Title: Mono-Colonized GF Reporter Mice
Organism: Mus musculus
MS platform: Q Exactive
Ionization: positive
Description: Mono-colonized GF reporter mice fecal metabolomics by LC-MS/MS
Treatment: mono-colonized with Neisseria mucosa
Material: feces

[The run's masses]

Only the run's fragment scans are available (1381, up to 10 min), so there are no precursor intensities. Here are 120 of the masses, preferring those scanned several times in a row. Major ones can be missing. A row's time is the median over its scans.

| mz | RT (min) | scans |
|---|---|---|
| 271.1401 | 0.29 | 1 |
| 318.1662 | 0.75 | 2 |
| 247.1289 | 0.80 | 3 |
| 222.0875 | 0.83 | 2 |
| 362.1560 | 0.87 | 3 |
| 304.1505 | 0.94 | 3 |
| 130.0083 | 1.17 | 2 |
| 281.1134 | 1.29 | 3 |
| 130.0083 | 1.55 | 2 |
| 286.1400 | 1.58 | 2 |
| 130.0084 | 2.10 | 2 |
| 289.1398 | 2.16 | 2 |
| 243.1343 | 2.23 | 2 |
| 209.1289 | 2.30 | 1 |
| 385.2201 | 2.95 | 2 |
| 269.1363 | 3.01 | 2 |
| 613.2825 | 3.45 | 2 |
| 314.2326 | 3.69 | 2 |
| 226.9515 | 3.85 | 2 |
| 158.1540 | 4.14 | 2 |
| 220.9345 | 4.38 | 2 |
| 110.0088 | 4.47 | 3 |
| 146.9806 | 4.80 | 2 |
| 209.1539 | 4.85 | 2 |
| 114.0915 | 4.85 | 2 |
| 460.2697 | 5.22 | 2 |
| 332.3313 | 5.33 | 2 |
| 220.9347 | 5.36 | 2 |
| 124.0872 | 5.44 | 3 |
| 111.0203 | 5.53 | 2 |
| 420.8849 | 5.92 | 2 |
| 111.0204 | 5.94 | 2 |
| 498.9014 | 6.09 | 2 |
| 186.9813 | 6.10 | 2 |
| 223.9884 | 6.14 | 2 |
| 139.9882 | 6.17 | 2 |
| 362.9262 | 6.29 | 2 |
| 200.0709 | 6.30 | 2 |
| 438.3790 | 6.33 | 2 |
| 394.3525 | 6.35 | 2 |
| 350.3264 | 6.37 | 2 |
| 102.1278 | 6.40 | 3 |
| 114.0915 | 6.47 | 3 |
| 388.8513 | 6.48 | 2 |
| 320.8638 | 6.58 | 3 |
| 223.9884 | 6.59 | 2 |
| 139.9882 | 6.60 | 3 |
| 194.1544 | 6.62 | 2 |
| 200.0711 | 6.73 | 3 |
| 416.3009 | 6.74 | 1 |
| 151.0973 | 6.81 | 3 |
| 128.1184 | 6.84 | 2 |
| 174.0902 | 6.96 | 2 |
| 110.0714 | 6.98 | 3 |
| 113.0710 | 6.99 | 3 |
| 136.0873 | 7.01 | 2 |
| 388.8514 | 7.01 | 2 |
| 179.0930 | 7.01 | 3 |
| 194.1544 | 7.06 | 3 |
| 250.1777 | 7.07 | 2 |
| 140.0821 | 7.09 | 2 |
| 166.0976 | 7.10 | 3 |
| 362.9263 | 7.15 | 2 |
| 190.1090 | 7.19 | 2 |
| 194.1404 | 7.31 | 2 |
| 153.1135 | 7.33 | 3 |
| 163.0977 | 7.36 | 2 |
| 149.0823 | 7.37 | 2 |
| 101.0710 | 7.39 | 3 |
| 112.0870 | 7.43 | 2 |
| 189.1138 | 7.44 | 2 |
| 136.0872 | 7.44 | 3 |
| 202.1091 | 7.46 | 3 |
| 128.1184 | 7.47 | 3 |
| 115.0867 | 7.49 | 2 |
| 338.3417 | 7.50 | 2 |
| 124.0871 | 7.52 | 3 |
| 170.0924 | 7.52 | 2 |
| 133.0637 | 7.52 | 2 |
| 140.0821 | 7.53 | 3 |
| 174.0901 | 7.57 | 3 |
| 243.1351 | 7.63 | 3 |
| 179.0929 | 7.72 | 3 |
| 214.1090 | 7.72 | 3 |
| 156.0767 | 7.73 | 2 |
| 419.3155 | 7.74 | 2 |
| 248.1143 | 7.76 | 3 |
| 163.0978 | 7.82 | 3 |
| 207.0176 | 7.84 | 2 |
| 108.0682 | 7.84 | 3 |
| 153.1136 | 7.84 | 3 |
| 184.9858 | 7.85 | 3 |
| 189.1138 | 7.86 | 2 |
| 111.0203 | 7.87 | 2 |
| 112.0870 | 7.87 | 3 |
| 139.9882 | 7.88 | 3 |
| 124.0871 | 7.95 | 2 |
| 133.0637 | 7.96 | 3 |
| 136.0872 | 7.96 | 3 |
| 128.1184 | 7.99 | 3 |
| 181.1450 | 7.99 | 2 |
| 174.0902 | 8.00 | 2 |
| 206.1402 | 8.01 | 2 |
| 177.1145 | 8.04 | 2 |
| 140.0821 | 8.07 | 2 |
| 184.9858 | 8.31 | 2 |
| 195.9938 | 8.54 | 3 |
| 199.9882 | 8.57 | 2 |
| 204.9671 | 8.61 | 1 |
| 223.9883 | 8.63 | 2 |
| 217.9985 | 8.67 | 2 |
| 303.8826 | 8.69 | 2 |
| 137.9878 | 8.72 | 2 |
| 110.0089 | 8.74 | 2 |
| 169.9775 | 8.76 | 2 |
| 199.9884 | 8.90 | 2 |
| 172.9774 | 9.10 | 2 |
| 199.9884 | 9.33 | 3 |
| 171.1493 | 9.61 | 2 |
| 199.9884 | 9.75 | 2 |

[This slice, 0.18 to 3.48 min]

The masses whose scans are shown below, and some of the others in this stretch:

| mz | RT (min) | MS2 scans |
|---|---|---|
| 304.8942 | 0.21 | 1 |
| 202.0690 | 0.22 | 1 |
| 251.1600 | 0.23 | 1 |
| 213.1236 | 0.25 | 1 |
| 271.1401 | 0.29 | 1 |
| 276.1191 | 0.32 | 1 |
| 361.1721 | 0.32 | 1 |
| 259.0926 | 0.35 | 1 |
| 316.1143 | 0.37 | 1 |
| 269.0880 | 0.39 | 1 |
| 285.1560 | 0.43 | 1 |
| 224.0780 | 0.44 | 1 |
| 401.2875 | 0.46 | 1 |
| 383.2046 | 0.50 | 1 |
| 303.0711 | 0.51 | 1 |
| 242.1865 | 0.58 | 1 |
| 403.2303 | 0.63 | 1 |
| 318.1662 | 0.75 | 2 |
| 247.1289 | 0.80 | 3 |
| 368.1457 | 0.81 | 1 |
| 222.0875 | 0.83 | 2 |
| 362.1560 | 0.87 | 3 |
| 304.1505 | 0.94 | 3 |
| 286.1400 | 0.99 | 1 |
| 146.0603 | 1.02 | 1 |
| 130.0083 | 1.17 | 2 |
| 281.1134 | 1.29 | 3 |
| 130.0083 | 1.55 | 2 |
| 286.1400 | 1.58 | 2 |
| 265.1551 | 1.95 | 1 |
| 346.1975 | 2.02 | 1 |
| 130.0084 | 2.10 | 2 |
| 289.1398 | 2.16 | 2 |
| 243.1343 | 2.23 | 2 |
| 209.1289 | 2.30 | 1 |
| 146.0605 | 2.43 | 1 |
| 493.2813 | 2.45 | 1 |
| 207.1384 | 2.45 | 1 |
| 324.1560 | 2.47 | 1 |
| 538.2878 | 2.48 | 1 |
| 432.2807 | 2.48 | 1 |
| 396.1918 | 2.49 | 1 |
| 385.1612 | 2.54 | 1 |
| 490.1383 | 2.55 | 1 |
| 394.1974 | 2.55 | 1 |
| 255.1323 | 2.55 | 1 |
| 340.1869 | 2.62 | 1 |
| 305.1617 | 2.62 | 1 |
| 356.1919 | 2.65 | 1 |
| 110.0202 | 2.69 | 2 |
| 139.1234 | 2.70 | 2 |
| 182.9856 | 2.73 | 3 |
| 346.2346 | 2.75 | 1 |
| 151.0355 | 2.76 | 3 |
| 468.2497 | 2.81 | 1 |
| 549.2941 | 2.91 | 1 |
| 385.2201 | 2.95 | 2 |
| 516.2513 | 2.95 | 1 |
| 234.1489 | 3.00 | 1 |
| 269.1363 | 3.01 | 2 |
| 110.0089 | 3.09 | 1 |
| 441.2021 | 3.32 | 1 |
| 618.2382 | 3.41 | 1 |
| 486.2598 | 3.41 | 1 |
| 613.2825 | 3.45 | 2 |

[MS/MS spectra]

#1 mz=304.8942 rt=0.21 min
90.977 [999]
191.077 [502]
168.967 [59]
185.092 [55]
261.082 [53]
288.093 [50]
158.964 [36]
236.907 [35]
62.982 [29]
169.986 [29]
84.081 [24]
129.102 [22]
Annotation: Reads as inorganic or metal-containing ion. This scan alone may not settle the call.

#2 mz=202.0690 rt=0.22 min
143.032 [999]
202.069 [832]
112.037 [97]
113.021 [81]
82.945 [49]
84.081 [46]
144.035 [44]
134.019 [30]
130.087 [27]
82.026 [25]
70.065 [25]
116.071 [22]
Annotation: Ion C6H13NNaO5+, likely [M+Na]+ of C6H13NO5; structure open. Likely class: Organooxygen compounds.

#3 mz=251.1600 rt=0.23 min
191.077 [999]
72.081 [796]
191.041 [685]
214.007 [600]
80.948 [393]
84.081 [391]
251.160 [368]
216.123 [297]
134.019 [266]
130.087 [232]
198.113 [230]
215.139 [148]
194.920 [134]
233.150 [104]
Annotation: Precursor loses H2O to 233.150, H2O + NH3 to 216.123, 2 H2O to 215.139. Ion C10H23N2O5+, likely [M+H]+ of C10H22N2O5; structure open.

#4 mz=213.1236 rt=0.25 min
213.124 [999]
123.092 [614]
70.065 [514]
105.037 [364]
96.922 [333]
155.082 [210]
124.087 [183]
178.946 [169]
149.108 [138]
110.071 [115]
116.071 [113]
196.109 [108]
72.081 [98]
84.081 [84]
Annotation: Precursor loses CH2O2 + H2O to 149.108, C5H7NO3 to 84.081. Ion C10H17N2O3+, likely [M+H]+ of C10H16N2O3; structure open. This scan alone may not settle the call.
Chance of each structure for C10H16N2O3 [M+H]+:
Pro-Pro, O=C(O)C1CCCN1C(=O)C1CCCN1, p=0.22
not listed, p=0.78

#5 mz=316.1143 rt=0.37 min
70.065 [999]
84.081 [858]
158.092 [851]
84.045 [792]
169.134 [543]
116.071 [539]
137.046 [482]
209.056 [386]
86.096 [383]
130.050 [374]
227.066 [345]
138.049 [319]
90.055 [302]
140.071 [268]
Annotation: Tentative composition C12H18N3O7+.

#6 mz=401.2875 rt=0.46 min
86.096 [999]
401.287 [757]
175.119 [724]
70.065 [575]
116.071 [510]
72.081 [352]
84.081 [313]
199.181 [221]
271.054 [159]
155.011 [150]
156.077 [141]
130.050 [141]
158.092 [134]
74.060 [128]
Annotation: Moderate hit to leucylisoleucylarginine, CCC(C)C(NC(=O)C(N)CC(C)C)C(=O)NC(CCCN=C(N)N)C(=O)O; C18H36N6O4 as [M+H]+. The formula is firmer than the structure.

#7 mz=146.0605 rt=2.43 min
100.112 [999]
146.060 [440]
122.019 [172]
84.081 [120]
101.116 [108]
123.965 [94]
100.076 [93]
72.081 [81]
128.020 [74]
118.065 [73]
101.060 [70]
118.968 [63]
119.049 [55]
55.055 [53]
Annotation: Composition C9H8NO+; not identified further. This scan alone may not settle the call. Some main peaks are unassigned, so the spectrum may be mixed.

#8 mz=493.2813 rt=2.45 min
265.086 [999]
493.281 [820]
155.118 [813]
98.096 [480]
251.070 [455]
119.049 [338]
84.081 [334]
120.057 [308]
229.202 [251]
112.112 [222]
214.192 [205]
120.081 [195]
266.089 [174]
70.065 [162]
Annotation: [M+H]+ of C28H36N4O4; a weak lead is O=C1C2c3cc(ccc3OC2c2ccc(O)cc2)C2CC(O)=NCCCN1CCCCNCCCN2 or something close to it. Likely class: 2-arylbenzofuran flavonoids.
Chance of each structure for C28H36N4O4 [M+H]+:
O=C1C2c3cc(ccc3OC2c2ccc(O)cc2)C2CC(O)=NCCCN1CCCCNCCCN2, p=0.37
O=C1CC2NCCCCNCCCN(CCCN1)C(=O)C1c3cc2ccc3OC1c1ccc(O)cc1, p=0.08
O=C1CC2NCCCNCCCCN(CCCN1)C(=O)C=Cc1ccc(O)c(c1)Oc1ccc2cc1, p=0.08
O=C1CC2NCCCNCCCCN(CCCN1)C(=O)C1c3c(cccc32)OC1c1ccc(O)cc1, p=0.06
not listed, p=0.41

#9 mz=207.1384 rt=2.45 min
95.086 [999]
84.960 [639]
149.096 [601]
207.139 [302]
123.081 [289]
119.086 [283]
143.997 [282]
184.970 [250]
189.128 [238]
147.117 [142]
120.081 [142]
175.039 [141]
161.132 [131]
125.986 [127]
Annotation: Precursor loses H2O to 189.128, CH2O2 to 161.132, C2H4O2 to 147.117. Low-mass fragments fit 161.132 C12H17+, 147.117 C11H15+, 119.086 C9H11+, 95.086 C7H11+. No formula scored well. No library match.

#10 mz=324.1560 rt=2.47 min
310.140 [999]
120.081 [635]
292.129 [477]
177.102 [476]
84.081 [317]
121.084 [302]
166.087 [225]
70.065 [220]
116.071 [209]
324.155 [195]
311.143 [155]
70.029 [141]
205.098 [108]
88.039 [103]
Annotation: Precursor loses CH4O to 292.129. Tentative composition C15H22N3O5+. This spectrum alone may not be enough to confirm it.
Chance of each structure for C15H21N3O5 [M+H]+:
Gly-Thr-Phe, CC(O)C(NC(=O)CN)C(=O)NC(Cc1ccccc1)C(=O)O, p=0.33
not listed, p=0.67

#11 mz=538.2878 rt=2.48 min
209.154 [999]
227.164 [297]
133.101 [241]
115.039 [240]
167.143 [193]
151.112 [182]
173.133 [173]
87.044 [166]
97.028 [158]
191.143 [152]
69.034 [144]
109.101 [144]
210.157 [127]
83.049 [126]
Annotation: Tentative composition C24H44NO12+.

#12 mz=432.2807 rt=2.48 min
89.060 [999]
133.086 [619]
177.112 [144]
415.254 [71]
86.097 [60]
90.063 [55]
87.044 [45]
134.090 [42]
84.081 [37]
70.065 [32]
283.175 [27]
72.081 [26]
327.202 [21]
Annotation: [M+NH4]+ of C18H38O10, probably Nonaethylene glycol, OCCOCCOCCOCCOCCOCCOCCOCCOCCO. Likely class: Organooxygen compounds.
Chance of each structure for C18H38O10 [M+NH4]+:
Nonaethylene glycol, OCCOCCOCCOCCOCCOCCOCCOCCOCCO, p=0.86
not listed, p=0.14

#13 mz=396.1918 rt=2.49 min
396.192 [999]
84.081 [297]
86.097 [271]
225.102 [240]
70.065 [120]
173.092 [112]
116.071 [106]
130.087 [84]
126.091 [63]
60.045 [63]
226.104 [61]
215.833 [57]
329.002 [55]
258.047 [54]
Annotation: Tentative composition C22H26N3O4+. This scan alone may not settle the call.

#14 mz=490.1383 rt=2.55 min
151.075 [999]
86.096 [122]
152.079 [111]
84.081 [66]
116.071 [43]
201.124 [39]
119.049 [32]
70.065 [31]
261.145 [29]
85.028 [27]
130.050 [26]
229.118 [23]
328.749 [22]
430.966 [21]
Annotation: Low-mass fragments fit 86.096 C5H12N+, 84.081 C5H10N+. No formula scored well. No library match.

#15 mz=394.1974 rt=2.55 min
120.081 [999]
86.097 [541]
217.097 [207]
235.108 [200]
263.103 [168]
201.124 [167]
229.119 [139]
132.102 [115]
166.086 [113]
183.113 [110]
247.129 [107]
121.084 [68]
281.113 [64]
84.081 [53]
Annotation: Ion C19H28N3O6+, likely [M+H]+ of C19H27N3O6; structure open. Likely class: Polypeptides.
Chance of each structure for C19H27N3O6 [M+H]+:
Phe-Asp-Ile, CCC(C)C(NC(=O)C(CC(=O)O)NC(=O)C(N)Cc1ccccc1)C(=O)O, p=0.19
Phe-Asp-Leu, CC(C)CC(NC(=O)C(CC(=O)O)NC(=O)C(N)Cc1ccccc1)C(=O)O, p=0.13
not listed, p=0.68

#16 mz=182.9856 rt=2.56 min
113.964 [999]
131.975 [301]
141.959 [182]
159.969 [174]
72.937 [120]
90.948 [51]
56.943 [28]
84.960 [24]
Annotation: Reads as inorganic or metal-containing ion.

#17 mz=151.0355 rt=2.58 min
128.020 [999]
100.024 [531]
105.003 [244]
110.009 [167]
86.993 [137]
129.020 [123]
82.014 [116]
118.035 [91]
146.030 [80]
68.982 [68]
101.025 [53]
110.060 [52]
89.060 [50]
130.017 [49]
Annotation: Probably not a sample metabolite as such: magnesium adduct ion, MgC5H7N2O2+.

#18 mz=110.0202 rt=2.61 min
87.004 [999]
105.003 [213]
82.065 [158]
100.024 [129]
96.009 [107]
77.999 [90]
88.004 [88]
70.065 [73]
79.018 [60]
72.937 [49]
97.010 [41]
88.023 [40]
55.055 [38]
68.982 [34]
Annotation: Reads as inorganic or metal-containing ion.

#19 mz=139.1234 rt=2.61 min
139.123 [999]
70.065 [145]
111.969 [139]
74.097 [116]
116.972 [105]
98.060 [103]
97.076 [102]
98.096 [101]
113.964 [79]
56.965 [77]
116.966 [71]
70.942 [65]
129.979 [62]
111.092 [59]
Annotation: Precursor loses C2H4 to 111.092, C3H6 to 97.076. Tentative composition C8H15N2+. This spectrum alone may not be enough to confirm it.

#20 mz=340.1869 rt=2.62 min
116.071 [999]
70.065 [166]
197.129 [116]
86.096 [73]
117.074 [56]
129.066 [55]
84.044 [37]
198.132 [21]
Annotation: [M+H]+ of C16H25N3O5; a weak lead is CCC(C)C(NC(=O)C1CCC(=O)N1)C(=O)N1CCCC1C(=O)O or something close to it.

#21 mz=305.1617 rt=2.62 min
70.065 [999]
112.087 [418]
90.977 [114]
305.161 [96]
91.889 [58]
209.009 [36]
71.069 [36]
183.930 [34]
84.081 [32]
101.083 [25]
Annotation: Tentative composition C15H21N4O3+.
Chance of each structure for C15H20N4O3 [M+H]+:
COc1cc(C=CC(=O)NC2CCCN2C(=N)N)ccc1O (in silico), p=0.13
not listed, p=0.87

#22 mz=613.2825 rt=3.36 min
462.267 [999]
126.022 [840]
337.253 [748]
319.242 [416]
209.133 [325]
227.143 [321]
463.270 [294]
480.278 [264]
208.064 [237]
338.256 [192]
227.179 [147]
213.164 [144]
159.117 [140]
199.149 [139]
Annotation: [M+NH4]+ of C26H45NO10S2; a weak lead is 3-Sulfocholyltaurine, CC(CCC(=O)NCCS(=O)(=O)O)C1CCC2C3C(O)CC4CC(OS(=O)(=O)O)CCC4(C)C3CC(O)C12C or something close to it.
Chance of each structure for C26H45NO10S2 [M+NH4]+:
3-Sulfocholyltaurine, CC(CCC(=O)NCCS(=O)(=O)O)C1CCC2C3C(O)CC4CC(OS(=O)(=O)O)CCC4(C)C3CC(O)C12C, p=0.36
CC(CCC(=O)NCCS(=O)(=O)O)C1CCC2C3C(OS(=O)(=O)O)CC4CC(O)CCC4(C)C3CC(O)C12C, p=0.10
not listed, p=0.54

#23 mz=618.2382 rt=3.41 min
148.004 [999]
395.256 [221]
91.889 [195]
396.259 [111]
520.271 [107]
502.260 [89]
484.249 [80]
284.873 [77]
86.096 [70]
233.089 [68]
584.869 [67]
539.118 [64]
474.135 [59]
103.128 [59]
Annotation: Elutes with scan 22, and together they fit one molecule, C26H45NO10S2, as [M+NH4]+ there and [M+Na]+ here. So this ion is probably C26H45NNaO10S2+.
Chance of each structure for C26H45NO10S2 [M+Na]+:
3-Sulfocholyltaurine, CC(CCC(=O)NCCS(=O)(=O)O)C1CCC2C3C(O)CC4CC(OS(=O)(=O)O)CCC4(C)C3CC(O)C12C, p=0.09
CC(CCC(=O)NCCS(=O)(=O)O)C1CCC2C3C(OS(=O)(=O)O)C(O)C4CC(O)CCC4(C)C3CCC12C, p=0.05
CC(CCC(=O)NCCS(=O)(=O)O)C1CCC2C3C(OS(=O)(=O)O)CC4CC(O)CCC4(C)C3CC(O)C12C, p=0.03
not listed, p=0.83

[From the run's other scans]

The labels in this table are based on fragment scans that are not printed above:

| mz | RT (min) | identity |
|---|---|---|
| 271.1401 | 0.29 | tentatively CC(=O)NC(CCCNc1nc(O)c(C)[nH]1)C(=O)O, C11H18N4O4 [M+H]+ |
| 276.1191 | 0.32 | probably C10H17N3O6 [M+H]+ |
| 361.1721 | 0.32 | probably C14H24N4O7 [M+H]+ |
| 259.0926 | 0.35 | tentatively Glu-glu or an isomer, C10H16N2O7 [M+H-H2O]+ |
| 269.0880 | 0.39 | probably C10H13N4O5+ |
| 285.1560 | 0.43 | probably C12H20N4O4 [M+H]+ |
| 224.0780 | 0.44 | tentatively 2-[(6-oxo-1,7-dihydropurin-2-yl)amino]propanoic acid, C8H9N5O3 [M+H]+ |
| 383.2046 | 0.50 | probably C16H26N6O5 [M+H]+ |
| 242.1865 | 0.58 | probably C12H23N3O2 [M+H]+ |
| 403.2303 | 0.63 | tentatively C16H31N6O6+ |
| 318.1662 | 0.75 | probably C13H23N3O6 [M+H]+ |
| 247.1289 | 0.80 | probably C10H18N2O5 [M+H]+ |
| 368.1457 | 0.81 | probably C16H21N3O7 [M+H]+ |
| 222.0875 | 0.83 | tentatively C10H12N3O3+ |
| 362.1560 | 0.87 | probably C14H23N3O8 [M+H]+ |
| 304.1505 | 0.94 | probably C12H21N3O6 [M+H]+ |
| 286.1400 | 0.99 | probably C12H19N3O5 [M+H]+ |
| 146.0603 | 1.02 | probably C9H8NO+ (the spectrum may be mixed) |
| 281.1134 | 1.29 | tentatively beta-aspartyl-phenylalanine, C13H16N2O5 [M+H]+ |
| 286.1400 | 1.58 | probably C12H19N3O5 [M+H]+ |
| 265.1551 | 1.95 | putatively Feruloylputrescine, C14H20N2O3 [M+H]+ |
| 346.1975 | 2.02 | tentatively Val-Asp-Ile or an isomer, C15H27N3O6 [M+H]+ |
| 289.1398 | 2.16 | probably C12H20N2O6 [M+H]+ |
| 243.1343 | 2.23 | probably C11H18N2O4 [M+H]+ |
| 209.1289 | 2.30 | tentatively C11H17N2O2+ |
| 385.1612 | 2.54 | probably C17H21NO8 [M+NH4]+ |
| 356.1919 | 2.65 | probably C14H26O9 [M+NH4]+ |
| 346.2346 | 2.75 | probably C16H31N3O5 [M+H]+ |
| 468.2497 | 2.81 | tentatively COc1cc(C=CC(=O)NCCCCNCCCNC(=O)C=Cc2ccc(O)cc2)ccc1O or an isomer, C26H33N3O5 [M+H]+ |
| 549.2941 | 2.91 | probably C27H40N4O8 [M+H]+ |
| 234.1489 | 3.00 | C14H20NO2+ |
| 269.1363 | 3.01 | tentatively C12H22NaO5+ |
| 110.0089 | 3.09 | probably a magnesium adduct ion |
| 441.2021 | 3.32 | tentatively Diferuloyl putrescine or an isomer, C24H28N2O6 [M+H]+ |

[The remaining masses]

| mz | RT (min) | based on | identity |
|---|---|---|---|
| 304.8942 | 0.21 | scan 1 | probably an inorganic or metal-containing ion |
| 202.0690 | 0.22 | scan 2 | probably C6H13NO5 [M+Na]+ |
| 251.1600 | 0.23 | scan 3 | probably C10H22N2O5 [M+H]+ |
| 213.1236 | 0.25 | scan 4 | probably C10H16N2O3 [M+H]+ |
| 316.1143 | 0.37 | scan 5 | tentatively C12H18N3O7+ |
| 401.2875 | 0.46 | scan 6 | tentatively leucylisoleucylarginine or an isomer, C18H36N6O4 [M+H]+ |
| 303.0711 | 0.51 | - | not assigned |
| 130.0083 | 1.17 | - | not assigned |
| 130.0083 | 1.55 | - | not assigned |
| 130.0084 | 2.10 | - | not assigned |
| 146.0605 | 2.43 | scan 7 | probably C9H8NO+ (the spectrum may be mixed) |
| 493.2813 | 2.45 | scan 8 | tentatively O=C1C2c3cc(ccc3OC2c2ccc(O)cc2)C2CC(O)=NCCCN1CCCCNCCCN2 or an isomer, C28H36N4O4 [M+H]+ |
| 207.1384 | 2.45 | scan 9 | not assigned |
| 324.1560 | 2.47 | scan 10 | tentatively C15H22N3O5+ |
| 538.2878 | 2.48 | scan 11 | tentatively C24H44NO12+ |
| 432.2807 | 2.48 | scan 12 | likely Nonaethylene glycol, C18H38O10 [M+NH4]+, usually a lab contaminant |
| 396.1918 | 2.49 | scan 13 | tentatively C22H26N3O4+ |
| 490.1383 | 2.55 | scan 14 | not assigned |
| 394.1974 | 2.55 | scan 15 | probably C19H27N3O6 [M+H]+ |
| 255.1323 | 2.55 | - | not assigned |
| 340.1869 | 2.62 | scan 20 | tentatively CCC(C)C(NC(=O)C1CCC(=O)N1)C(=O)N1CCCC1C(=O)O or an isomer, C16H25N3O5 [M+H]+ |
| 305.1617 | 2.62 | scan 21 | tentatively C15H21N4O3+ |
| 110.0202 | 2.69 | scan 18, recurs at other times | probably an inorganic or metal-containing ion (perhaps background, or a peak's tail) |
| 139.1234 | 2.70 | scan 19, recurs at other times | tentatively C8H15N2+ (perhaps background, or a peak's tail) |
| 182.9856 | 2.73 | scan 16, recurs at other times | probably an inorganic or metal-containing ion (perhaps background, or a peak's tail) |
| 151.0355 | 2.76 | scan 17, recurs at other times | probably a magnesium adduct ion (perhaps background, or a peak's tail) |
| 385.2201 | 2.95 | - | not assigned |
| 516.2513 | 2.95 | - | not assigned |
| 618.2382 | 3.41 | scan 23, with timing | probably [M+Na]+ of the molecule that gives 613.2825 (tentatively 3-Sulfocholyltaurine or an isomer) |
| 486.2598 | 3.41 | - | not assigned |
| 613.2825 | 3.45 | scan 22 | tentatively 3-Sulfocholyltaurine or an isomer, C26H45NO10S2 [M+NH4]+ |

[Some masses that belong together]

- At 3.45 min, 2 masses probably come from one molecule, tentatively 3-Sulfocholyltaurine or an isomer (C26H45NO10S2): 613.2825 [M+NH4]+ and 618.2382 [M+Na]+.